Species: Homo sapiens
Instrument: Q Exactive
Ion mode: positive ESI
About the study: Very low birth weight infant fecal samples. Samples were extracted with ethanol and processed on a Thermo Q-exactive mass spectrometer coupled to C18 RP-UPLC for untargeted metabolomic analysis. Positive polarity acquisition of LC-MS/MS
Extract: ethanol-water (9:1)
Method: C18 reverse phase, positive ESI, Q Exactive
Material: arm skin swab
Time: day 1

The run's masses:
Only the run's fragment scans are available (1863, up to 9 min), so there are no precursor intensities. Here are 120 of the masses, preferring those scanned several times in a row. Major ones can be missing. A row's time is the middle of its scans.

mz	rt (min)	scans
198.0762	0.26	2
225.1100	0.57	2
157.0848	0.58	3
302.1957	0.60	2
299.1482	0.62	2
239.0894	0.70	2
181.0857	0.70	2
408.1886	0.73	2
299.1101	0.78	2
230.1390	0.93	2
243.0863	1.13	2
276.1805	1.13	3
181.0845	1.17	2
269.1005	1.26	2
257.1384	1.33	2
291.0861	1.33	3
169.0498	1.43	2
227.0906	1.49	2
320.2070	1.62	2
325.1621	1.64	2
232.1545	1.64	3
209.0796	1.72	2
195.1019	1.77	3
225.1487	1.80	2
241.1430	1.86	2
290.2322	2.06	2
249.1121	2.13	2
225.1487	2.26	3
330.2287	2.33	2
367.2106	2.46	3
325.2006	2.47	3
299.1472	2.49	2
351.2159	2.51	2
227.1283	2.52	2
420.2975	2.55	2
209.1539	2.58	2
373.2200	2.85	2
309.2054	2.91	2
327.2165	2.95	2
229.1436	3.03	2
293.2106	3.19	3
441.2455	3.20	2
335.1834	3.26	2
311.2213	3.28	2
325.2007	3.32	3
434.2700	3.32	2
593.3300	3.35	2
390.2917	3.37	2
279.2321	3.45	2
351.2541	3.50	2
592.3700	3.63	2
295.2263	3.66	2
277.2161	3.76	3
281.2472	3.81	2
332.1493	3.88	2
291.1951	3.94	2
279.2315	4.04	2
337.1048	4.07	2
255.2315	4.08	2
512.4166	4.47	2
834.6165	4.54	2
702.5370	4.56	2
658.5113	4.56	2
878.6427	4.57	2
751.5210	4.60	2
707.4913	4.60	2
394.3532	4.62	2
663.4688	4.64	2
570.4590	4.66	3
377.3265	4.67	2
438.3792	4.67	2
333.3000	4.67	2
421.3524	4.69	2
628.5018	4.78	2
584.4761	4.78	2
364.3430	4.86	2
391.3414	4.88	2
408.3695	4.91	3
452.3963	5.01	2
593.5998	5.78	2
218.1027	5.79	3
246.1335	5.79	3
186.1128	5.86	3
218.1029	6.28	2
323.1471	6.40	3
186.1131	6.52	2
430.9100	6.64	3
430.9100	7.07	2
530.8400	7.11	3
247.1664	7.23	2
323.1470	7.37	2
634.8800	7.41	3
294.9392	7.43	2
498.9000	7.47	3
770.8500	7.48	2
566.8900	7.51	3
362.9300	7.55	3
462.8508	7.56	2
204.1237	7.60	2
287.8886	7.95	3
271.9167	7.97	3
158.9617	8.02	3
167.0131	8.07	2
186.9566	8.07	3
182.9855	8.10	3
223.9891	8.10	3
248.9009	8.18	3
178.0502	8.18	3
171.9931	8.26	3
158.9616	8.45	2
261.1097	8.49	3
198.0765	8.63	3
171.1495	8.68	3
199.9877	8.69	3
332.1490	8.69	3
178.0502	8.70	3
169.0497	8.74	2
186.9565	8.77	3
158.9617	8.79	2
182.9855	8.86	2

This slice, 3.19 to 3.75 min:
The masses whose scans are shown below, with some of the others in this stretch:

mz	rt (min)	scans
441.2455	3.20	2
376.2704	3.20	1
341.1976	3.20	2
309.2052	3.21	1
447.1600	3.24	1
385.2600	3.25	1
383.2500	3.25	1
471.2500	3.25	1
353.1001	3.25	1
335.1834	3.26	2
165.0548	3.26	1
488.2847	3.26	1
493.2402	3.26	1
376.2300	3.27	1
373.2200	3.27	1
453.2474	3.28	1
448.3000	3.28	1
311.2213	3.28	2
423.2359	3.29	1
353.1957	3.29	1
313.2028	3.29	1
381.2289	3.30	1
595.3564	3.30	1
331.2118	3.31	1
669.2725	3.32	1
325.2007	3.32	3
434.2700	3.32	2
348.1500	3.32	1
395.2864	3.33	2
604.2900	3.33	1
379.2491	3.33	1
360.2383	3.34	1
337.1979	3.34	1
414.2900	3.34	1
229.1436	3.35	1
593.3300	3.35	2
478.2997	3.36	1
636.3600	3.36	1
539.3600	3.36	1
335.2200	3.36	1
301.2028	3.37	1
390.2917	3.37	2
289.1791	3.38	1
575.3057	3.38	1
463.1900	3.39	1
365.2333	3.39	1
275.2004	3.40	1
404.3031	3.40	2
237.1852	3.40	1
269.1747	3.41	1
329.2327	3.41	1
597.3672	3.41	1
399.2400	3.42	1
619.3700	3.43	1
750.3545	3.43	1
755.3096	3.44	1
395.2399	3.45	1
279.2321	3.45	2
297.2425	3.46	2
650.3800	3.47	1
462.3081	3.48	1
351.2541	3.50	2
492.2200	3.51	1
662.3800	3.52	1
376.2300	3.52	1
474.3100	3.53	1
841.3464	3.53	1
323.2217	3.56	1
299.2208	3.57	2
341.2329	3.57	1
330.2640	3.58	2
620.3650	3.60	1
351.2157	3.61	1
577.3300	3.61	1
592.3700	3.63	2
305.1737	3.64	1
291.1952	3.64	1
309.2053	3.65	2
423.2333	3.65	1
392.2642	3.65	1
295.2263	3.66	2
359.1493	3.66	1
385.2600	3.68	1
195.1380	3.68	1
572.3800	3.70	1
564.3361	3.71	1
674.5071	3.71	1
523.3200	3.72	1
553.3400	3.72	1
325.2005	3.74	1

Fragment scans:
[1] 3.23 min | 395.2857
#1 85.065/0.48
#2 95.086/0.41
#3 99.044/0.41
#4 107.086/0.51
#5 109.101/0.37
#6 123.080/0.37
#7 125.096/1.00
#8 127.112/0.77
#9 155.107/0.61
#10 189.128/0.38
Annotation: Low-mass fragments fit 109.101 C8H13+, 107.086 C8H11+, 95.086 C7H11+. No formula scored well. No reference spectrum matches.

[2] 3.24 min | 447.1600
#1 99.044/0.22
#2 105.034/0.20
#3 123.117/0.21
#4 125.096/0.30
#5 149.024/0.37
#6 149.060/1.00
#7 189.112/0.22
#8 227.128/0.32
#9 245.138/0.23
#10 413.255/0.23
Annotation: Low-mass fragments fit 123.117 C9H15+. Tentative formulas, best first: C30H23O4+, score 0.32; C18H27N2O11+, score 0.18. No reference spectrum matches.

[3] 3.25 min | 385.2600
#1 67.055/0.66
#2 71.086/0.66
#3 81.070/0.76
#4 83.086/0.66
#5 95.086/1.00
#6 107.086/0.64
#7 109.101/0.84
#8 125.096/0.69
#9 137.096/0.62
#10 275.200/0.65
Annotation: Ion formula probably C21H37O6+.
Peaks: 275.200 = C18H27O2+; 137.096 = C9H13O+; 125.096 = C8H13O+; 109.101 = C8H13+; 107.086 = C8H11+; 95.086 = C7H11+; 83.086 = C6H11+; 81.070 = C6H9+; 71.086 = C5H11+; 67.055 = C5H7+

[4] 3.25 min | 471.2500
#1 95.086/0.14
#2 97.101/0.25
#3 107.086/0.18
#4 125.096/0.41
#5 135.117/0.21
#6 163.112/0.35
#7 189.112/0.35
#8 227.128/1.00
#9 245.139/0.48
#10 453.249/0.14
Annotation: Low-mass fragments fit 135.117 C10H15+, 107.086 C8H11+, 97.101 C7H13+, 95.086 C7H11+. Tentative formulas, best first: C26H35N2O6+, score 0.10. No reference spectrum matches.

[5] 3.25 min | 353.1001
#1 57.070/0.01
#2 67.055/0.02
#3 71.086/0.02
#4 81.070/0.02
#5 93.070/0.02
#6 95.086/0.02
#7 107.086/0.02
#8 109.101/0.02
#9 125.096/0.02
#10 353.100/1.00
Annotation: Ion formula probably C18H18NaO6+.
Peaks: 353.100 = C18H18NaO6+ (precursor); 125.096 = C8H13O+; 109.101 = C8H13+; 107.086 = C8H11+; 95.086 = C7H11+; 93.070 = C7H9+; 81.070 = C6H9+; 71.086 = C5H11+; 67.055 = C5H7+; 57.070 = C4H9+

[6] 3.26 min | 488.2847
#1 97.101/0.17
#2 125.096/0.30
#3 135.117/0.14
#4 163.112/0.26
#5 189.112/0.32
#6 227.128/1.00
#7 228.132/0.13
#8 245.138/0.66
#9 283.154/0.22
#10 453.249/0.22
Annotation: Precursor loses H2O + NH3 to 453.249. Low-mass fragments fit 135.117 C10H15+, 97.101 C7H13+. Tentative formulas, best first: C24H42NO9+, score 0.42. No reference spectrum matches.

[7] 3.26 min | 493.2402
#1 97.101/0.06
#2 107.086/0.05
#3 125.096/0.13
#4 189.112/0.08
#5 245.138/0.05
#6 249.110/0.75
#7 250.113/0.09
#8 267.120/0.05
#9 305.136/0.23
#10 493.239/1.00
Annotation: Likely formula C24H38O9 ([M+Na]+, ion C24H38NaO9+).
Peaks: 493.239 = C24H38NaO9+ (precursor); 305.136 = C15H22NaO5+; 267.120 = C12H20NaO5+; 249.110 = C12H18NaO4+; 189.112 = C9H17O4+; 125.096 = C8H13O+; 107.086 = C8H11+; 97.101 = C7H13+

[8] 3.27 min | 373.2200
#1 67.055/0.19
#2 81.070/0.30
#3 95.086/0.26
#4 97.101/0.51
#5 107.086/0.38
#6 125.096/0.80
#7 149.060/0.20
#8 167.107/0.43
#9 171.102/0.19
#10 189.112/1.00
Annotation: Likely formula C19H32O7 ([M+H]+, ion C19H33O7+). This scan alone may not settle the call.
Peaks: 189.112 = C9H17O4+; 171.102 = C9H15O3+; 167.107 = C10H15O2+; 149.060 = C9H9O2+; 125.096 = C8H13O+; 107.086 = C8H11+; 97.101 = C7H13+; 95.086 = C7H11+; 81.070 = C6H9+; 67.055 = C5H7+

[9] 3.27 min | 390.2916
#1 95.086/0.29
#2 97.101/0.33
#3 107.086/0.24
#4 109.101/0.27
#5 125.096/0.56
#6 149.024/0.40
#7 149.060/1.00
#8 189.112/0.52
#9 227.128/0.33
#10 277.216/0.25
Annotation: Low-mass fragments fit 109.101 C8H13+, 107.086 C8H11+, 97.101 C7H13+, 95.086 C7H11+. No formula scored well. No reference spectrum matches.

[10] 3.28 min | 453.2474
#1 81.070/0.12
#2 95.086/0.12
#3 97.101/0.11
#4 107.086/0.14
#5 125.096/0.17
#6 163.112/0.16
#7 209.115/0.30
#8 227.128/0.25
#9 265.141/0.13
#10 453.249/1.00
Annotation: Comes out with scan 7, and the two masses fit one molecule, C24H38O9, as [M+Na]+ there and [M+H-H2O]+ here. That would make the ion C24H37O8+.
Peaks: 453.249 = C24H37O8+ (precursor); 227.128 = C12H19O4+; 163.112 = C11H15O+; 125.096 = C8H13O+; 107.086 = C8H11+; 97.101 = C7H13+; 95.086 = C7H11+; 81.070 = C6H9+

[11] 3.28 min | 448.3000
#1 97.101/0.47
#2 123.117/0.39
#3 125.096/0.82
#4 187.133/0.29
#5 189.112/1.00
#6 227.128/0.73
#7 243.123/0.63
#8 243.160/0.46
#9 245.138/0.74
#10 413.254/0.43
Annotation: Low-mass fragments fit 123.117 C9H15+, 97.101 C7H13+. No formula scored well. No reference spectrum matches.

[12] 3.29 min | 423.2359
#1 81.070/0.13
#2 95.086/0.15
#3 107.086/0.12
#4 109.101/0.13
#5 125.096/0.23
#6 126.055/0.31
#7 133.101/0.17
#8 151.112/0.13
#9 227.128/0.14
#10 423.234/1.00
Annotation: Ion formula probably C21H36NaO7+. This scan alone may not settle the call.
Peaks: 423.234 = C21H36NaO7+ (precursor); 227.128 = C12H19O4+; 151.112 = C10H15O+; 133.101 = C10H13+; 125.096 = C8H13O+; 109.101 = C8H13+; 107.086 = C8H11+; 95.086 = C7H11+; 81.070 = C6H9+

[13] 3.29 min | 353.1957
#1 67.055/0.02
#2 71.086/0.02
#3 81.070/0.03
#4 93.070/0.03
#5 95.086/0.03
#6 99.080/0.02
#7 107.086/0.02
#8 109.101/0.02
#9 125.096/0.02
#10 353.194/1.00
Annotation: Likely formula C19H28O6 ([M+H]+, ion C19H29O6+). This scan alone may not settle the call.
Peaks: 353.194 = C19H29O6+ (precursor); 125.096 = C8H13O+; 109.101 = C8H13+; 107.086 = C8H11+; 99.080 = C6H11O+; 95.086 = C7H11+; 93.070 = C7H9+; 81.070 = C6H9+; 71.086 = C5H11+; 67.055 = C5H7+

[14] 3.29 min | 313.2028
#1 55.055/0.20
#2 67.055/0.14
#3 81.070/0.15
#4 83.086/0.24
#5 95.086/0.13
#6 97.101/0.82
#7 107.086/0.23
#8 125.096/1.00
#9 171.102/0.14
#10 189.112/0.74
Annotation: Ion formula probably C17H29O5+.
Peaks: 189.112 = C9H17O4+; 171.102 = C9H15O3+; 125.096 = C8H13O+; 107.086 = C8H11+; 97.101 = C7H13+; 95.086 = C7H11+; 83.086 = C6H11+; 81.070 = C6H9+; 67.055 = C5H7+; 55.055 = C4H7+

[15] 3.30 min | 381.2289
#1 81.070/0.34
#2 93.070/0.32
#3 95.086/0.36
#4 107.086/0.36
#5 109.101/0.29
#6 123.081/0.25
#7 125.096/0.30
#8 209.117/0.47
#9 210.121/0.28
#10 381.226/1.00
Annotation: Ion formula probably C21H33O6+.
Peaks: 381.226 = C21H33O6+ (precursor); 209.117 = C12H17O3+; 125.096 = C8H13O+; 109.101 = C8H13+; 107.086 = C8H11+; 95.086 = C7H11+; 93.070 = C7H9+; 81.070 = C6H9+

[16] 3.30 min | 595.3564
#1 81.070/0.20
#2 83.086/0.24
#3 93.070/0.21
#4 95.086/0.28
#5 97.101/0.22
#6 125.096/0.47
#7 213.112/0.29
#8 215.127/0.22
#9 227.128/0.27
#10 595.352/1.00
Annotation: Low-mass fragments fit 97.101 C7H13+, 95.086 C7H11+, 93.070 C7H9+, 83.086 C6H11+, 81.070 C6H9+. No formula scored well. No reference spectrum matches.

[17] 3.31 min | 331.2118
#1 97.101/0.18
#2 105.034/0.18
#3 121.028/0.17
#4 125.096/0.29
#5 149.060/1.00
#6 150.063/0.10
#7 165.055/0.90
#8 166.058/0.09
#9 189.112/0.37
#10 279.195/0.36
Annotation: Likely formula C17H30O6 ([M+H]+, ion C17H31O6+).
Peaks: 189.112 = C9H17O4+; 165.055 = C9H9O3+; 149.060 = C9H9O2+; 125.096 = C8H13O+; 121.028 = C7H5O2+; 105.034 = C7H5O+; 97.101 = C7H13+

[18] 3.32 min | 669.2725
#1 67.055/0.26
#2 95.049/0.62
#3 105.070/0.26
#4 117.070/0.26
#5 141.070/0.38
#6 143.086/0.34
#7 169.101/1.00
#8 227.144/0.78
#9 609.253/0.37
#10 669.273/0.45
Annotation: Likely formula C30H46O15 ([M+Na]+, ion C30H46NaO15+). This ion alone may not settle the call.
Peaks: 669.273 = C30H46NaO15+ (precursor); 609.253 = C28H42NaO13+; 227.144 = C16H19O+; 169.101 = C13H13+; 143.086 = C11H11+; 141.070 = C11H9+; 117.070 = C9H9+; 105.070 = C8H9+; 95.049 = C6H7O+; 67.055 = C5H7+

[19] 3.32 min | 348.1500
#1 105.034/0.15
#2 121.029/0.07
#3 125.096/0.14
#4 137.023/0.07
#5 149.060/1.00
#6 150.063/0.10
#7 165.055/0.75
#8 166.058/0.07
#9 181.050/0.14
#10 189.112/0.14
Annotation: No formula scored well. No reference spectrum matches.

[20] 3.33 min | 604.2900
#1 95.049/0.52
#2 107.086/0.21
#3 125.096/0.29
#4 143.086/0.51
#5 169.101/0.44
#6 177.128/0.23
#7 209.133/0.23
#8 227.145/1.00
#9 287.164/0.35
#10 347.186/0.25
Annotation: Low-mass fragments fit 169.101 C13H13+, 143.086 C11H11+, 107.086 C8H11+. No formula scored well. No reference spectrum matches.

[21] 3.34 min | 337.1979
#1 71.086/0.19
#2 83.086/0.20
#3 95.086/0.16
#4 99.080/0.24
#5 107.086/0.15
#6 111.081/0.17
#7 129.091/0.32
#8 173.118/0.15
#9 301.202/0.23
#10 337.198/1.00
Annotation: Ion formula probably C17H30NaO5+. This ion alone may not settle the call.
Peaks: 337.198 = C17H30NaO5+ (precursor); 301.202 = C16H29O5+; 173.118 = C9H17O3+; 129.091 = C7H13O2+; 111.081 = C7H11O+; 107.086 = C8H11+; 99.080 = C6H11O+; 95.086 = C7H11+; 83.086 = C6H11+; 71.086 = C5H11+

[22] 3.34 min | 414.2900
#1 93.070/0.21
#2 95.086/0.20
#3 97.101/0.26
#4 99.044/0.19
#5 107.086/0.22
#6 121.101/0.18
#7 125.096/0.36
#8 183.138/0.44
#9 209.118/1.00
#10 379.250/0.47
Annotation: Low-mass fragments fit 121.101 C9H13+, 107.086 C8H11+, 97.101 C7H13+, 95.086 C7H11+, 93.070 C7H9+. No formula scored well. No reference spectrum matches.

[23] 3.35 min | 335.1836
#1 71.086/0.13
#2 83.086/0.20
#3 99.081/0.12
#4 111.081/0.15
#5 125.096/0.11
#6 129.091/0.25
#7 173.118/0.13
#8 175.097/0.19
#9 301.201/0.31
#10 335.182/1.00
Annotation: Likely formula C17H28O5 ([M+Na]+, ion C17H28NaO5+).
Peaks: 335.182 = C17H28NaO5+ (precursor); 175.097 = C8H15O4+; 173.118 = C9H17O3+; 129.091 = C7H13O2+; 125.096 = C8H13O+; 111.081 = C7H11O+; 99.081 = C6H11O+; 83.086 = C6H11+; 71.086 = C5H11+

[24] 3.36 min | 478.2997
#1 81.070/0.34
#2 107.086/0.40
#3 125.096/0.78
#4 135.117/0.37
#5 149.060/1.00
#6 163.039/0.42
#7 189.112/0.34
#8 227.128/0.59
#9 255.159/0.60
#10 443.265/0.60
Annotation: Ion formula probably C23H44NO9+.
Peaks: 443.265 = C23H39O8+; 255.159 = C14H23O4+; 227.128 = C12H19O4+; 189.112 = C9H17O4+; 163.039 = C9H7O3+; 149.060 = C9H9O2+; 135.117 = C10H15+; 125.096 = C8H13O+; 107.086 = C8H11+; 81.070 = C6H9+

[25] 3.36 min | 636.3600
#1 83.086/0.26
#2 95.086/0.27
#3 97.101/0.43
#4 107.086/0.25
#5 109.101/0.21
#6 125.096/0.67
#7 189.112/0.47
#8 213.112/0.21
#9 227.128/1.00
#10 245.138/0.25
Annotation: Likely formula C30H50O13 ([M+NH4]+, ion C30H54NO13+).
Peaks: 245.138 = C12H21O5+; 227.128 = C12H19O4+; 213.112 = C11H17O4+; 189.112 = C9H17O4+; 125.096 = C8H13O+; 109.101 = C8H13+; 107.086 = C8H11+; 97.101 = C7H13+; 95.086 = C7H11+; 83.086 = C6H11+

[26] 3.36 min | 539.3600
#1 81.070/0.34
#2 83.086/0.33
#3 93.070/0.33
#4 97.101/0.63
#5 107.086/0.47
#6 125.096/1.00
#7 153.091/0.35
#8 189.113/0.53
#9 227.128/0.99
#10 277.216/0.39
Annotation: Ion formula probably C30H51O8+.
Peaks: 277.216 = C18H29O2+; 227.128 = C12H19O4+; 189.113 = C9H17O4+; 153.091 = C9H13O2+; 125.096 = C8H13O+; 107.086 = C8H11+; 97.101 = C7H13+; 93.070 = C7H9+; 83.086 = C6H11+; 81.070 = C6H9+

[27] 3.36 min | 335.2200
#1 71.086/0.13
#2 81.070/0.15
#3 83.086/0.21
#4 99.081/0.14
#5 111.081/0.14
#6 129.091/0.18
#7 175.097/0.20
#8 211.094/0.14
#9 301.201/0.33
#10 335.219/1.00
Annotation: Ion formula probably C18H32NaO4+.
Peaks: 335.219 = C18H32NaO4+ (precursor); 211.094 = C9H16NaO4+; 175.097 = C8H15O4+; 129.091 = C7H13O2+; 111.081 = C7H11O+; 99.081 = C6H11O+; 83.086 = C6H11+; 81.070 = C6H9+; 71.086 = C5H11+

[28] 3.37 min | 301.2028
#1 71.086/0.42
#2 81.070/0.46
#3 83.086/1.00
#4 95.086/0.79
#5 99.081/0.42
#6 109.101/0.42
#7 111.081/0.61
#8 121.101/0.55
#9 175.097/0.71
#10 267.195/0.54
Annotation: Ion formula probably C16H29O5+.
Peaks: 175.097 = C8H15O4+; 121.101 = C9H13+; 111.081 = C7H11O+; 109.101 = C8H13+; 99.081 = C6H11O+; 95.086 = C7H11+; 83.086 = C6H11+; 81.070 = C6H9+; 71.086 = C5H11+

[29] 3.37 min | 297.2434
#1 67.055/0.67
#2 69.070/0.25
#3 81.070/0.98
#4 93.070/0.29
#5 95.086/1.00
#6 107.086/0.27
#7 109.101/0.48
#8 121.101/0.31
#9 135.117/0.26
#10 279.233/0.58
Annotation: A weak lead: FA 18:1;O2, C18H34O4, [M+H-H2O]+.
Peaks: 279.233 = C18H31O2+; 135.117 = C10H15+; 121.101 = C9H13+; 109.101 = C8H13+; 107.086 = C8H11+; 95.086 = C7H11+; 93.070 = C7H9+; 81.070 = C6H9+; 69.070 = C5H9+; 67.055 = C5H7+

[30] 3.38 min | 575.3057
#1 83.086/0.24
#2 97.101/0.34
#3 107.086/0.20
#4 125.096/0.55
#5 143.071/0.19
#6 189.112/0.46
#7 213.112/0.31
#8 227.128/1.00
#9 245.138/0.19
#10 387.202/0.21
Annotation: Ion formula probably C28H47O12+.
Peaks: 387.202 = C19H31O8+; 245.138 = C12H21O5+; 227.128 = C12H19O4+; 213.112 = C11H17O4+; 189.112 = C9H17O4+; 143.071 = C7H11O3+; 125.096 = C8H13O+; 107.086 = C8H11+; 97.101 = C7H13+; 83.086 = C6H11+

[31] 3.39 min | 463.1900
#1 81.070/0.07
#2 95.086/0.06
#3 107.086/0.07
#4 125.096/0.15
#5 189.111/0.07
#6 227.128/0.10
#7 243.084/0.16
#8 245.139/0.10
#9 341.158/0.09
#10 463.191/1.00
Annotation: Low-mass fragments fit 107.086 C8H11+, 95.086 C7H11+, 81.070 C6H9+. Tentative formulas, best first: C19H31N2O11+, score 0.12. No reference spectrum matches.

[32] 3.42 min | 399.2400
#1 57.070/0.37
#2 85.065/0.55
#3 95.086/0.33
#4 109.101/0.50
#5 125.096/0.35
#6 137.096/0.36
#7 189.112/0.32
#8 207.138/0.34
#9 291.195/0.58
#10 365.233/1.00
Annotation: Ion formula probably C21H35O7+. This scan alone may not settle the call.
Peaks: 291.195 = C18H27O3+; 207.138 = C13H19O2+; 189.112 = C9H17O4+; 137.096 = C9H13O+; 125.096 = C8H13O+; 109.101 = C8H13+; 95.086 = C7H11+; 85.065 = C5H9O+; 57.070 = C4H9+

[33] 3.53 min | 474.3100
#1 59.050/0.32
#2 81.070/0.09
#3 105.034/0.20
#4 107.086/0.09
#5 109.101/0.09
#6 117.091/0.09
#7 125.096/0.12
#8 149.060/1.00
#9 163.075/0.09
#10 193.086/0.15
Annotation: Low-mass fragments fit 109.101 C8H13+, 107.086 C8H11+, 81.070 C6H9+, 59.050 C3H7O+. No formula scored well. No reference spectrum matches.

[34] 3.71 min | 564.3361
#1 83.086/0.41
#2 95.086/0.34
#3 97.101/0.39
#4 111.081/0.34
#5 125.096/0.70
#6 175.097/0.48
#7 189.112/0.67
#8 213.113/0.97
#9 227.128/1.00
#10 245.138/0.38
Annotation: Low-mass fragments fit 97.101 C7H13+, 95.086 C7H11+, 83.086 C6H11+. Tentative formulas, best first: C27H50NO11+, score 0.20; C31H50NO6S+, score 0.10. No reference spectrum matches.

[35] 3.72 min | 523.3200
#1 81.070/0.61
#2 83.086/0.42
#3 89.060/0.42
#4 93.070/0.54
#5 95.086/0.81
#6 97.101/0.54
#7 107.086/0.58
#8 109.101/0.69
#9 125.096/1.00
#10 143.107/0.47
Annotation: Low-mass fragments fit 109.101 C8H13+, 107.086 C8H11+, 97.101 C7H13+, 95.086 C7H11+, 93.070 C7H9+, 89.060 C4H9O2+, 83.086 C6H11+, 81.070 C6H9+. Often a marker: 89.060 (polyethylene glycol unit); isomers are possible. No formula scored well. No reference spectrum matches.

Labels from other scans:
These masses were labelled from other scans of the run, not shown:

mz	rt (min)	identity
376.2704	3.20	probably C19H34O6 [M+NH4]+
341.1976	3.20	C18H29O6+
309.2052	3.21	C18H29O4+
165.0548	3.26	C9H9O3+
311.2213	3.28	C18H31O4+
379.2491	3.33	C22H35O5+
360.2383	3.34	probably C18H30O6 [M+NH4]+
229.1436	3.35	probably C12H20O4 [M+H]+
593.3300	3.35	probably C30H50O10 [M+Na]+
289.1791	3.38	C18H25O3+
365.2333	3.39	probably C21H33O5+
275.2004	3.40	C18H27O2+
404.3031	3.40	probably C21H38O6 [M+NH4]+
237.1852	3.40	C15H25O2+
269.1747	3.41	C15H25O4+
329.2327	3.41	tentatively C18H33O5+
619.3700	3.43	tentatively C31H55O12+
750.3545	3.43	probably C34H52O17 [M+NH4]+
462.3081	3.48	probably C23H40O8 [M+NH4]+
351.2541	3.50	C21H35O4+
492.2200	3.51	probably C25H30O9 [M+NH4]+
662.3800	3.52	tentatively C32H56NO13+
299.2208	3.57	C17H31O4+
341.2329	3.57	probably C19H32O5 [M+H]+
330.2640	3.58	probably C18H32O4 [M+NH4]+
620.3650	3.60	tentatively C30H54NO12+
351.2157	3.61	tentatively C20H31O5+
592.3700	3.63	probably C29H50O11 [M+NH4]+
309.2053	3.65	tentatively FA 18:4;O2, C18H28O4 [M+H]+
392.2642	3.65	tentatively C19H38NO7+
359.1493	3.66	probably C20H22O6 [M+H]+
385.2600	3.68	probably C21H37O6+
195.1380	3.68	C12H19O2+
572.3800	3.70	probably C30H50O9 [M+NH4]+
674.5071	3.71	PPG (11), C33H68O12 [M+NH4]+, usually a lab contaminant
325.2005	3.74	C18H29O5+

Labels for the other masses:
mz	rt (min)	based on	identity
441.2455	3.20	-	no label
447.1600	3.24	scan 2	no label
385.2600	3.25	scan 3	tentatively C21H37O6+
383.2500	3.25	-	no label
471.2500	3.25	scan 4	no label
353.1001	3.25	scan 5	tentatively C18H18NaO6+
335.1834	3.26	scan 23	probably C17H28O5 [M+Na]+
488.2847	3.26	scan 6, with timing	probably [M+NH4]+ of the molecule that gives 493.2402 (C24H38O9)
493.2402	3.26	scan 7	probably C24H38O9 [M+Na]+
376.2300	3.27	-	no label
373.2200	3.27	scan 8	probably C19H32O7 [M+H]+
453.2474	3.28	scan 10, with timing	probably [M+H-H2O]+ of the molecule that gives 493.2402 (C24H38O9)
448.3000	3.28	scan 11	no label
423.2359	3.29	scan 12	tentatively C21H36NaO7+
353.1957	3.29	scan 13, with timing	probably C19H28O6 [M+H]+, though it may just be [M+Na]+ of the molecule that gives 331.2118 (C17H30O6)
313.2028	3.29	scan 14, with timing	probably [M+H-H2O]+ of the molecule that gives 331.2118 (C17H30O6)
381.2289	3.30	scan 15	tentatively C21H33O6+
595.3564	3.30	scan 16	no label
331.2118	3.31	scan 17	probably C17H30O6 [M+H]+
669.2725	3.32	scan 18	probably C30H46O15 [M+Na]+
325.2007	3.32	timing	probably [M+H-H2O]+ of the molecule that gives 360.2383 (C18H30O6)
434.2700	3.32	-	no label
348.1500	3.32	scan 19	no label
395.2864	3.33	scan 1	no label
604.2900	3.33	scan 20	no label
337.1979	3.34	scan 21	tentatively C17H30NaO5+
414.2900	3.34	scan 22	no label
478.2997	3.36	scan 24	tentatively C23H44NO9+
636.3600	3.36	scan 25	probably C30H50O13 [M+NH4]+
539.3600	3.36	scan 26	tentatively C30H51O8+
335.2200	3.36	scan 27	tentatively C18H32NaO4+
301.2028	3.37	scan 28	tentatively C16H29O5+
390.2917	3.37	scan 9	no label
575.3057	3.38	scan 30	tentatively C28H47O12+
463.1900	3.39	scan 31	no label
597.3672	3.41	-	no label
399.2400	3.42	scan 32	tentatively C21H35O7+
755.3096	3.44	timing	probably [M+Na]+ of the molecule that gives 750.3545 (C34H52O17)
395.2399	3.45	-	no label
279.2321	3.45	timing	probably [M+H-2H2O]+ of the molecule that gives 297.2425 (tentatively FA 18:1;O2)
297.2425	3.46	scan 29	tentatively FA 18:1;O2, C18H34O4 [M+H-H2O]+
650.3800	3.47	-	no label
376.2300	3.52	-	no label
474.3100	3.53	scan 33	no label
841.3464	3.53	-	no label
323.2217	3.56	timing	probably [M+H-H2O]+ of the molecule that gives 341.2329 (C19H32O5)
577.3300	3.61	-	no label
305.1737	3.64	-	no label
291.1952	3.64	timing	probably [M+H-H2O]+ of the molecule that gives 309.2053 (tentatively FA 18:4;O2)
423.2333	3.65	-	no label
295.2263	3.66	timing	probably [M+H-H2O]+ of the molecule that gives 330.2640 (C18H32O4)
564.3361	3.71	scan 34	no label
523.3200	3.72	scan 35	no label
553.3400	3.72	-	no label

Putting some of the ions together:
- At 3.26 min, 3 masses probably come from one molecule, C24H38O9: 493.2402 [M+Na]+, 488.2847 [M+NH4]+ and 453.2474 [M+H-H2O]+.
- At 3.31 min, 2 masses probably come from one molecule, C17H30O6: 331.2118 [M+H]+ and 313.2028 [M+H-H2O]+.
- At 3.34 min, 2 masses probably come from one molecule, C18H30O6: 360.2383 [M+NH4]+ and 325.2007 [M+H-H2O]+.
- At 3.43 min, 2 masses probably come from one molecule, C34H52O17: 750.3545 [M+NH4]+ and 755.3096 [M+Na]+.
- At 3.46 min, 2 masses probably come from one molecule, tentatively FA 18:1;O2 (C18H34O4): 297.2425 [M+H-H2O]+ and 279.2321 [M+H-2H2O]+.
- At 3.57 min, 2 masses probably come from one molecule, C19H32O5: 341.2329 [M+H]+ and 323.2217 [M+H-H2O]+.
- At 3.58 min, 2 masses probably come from one molecule, C18H32O4: 330.2640 [M+NH4]+ and 295.2263 [M+H-H2O]+.
- At 3.65 min, 2 masses probably come from one molecule, tentatively FA 18:4;O2 (C18H28O4): 309.2053 [M+H]+ and 291.1952 [M+H-H2O]+.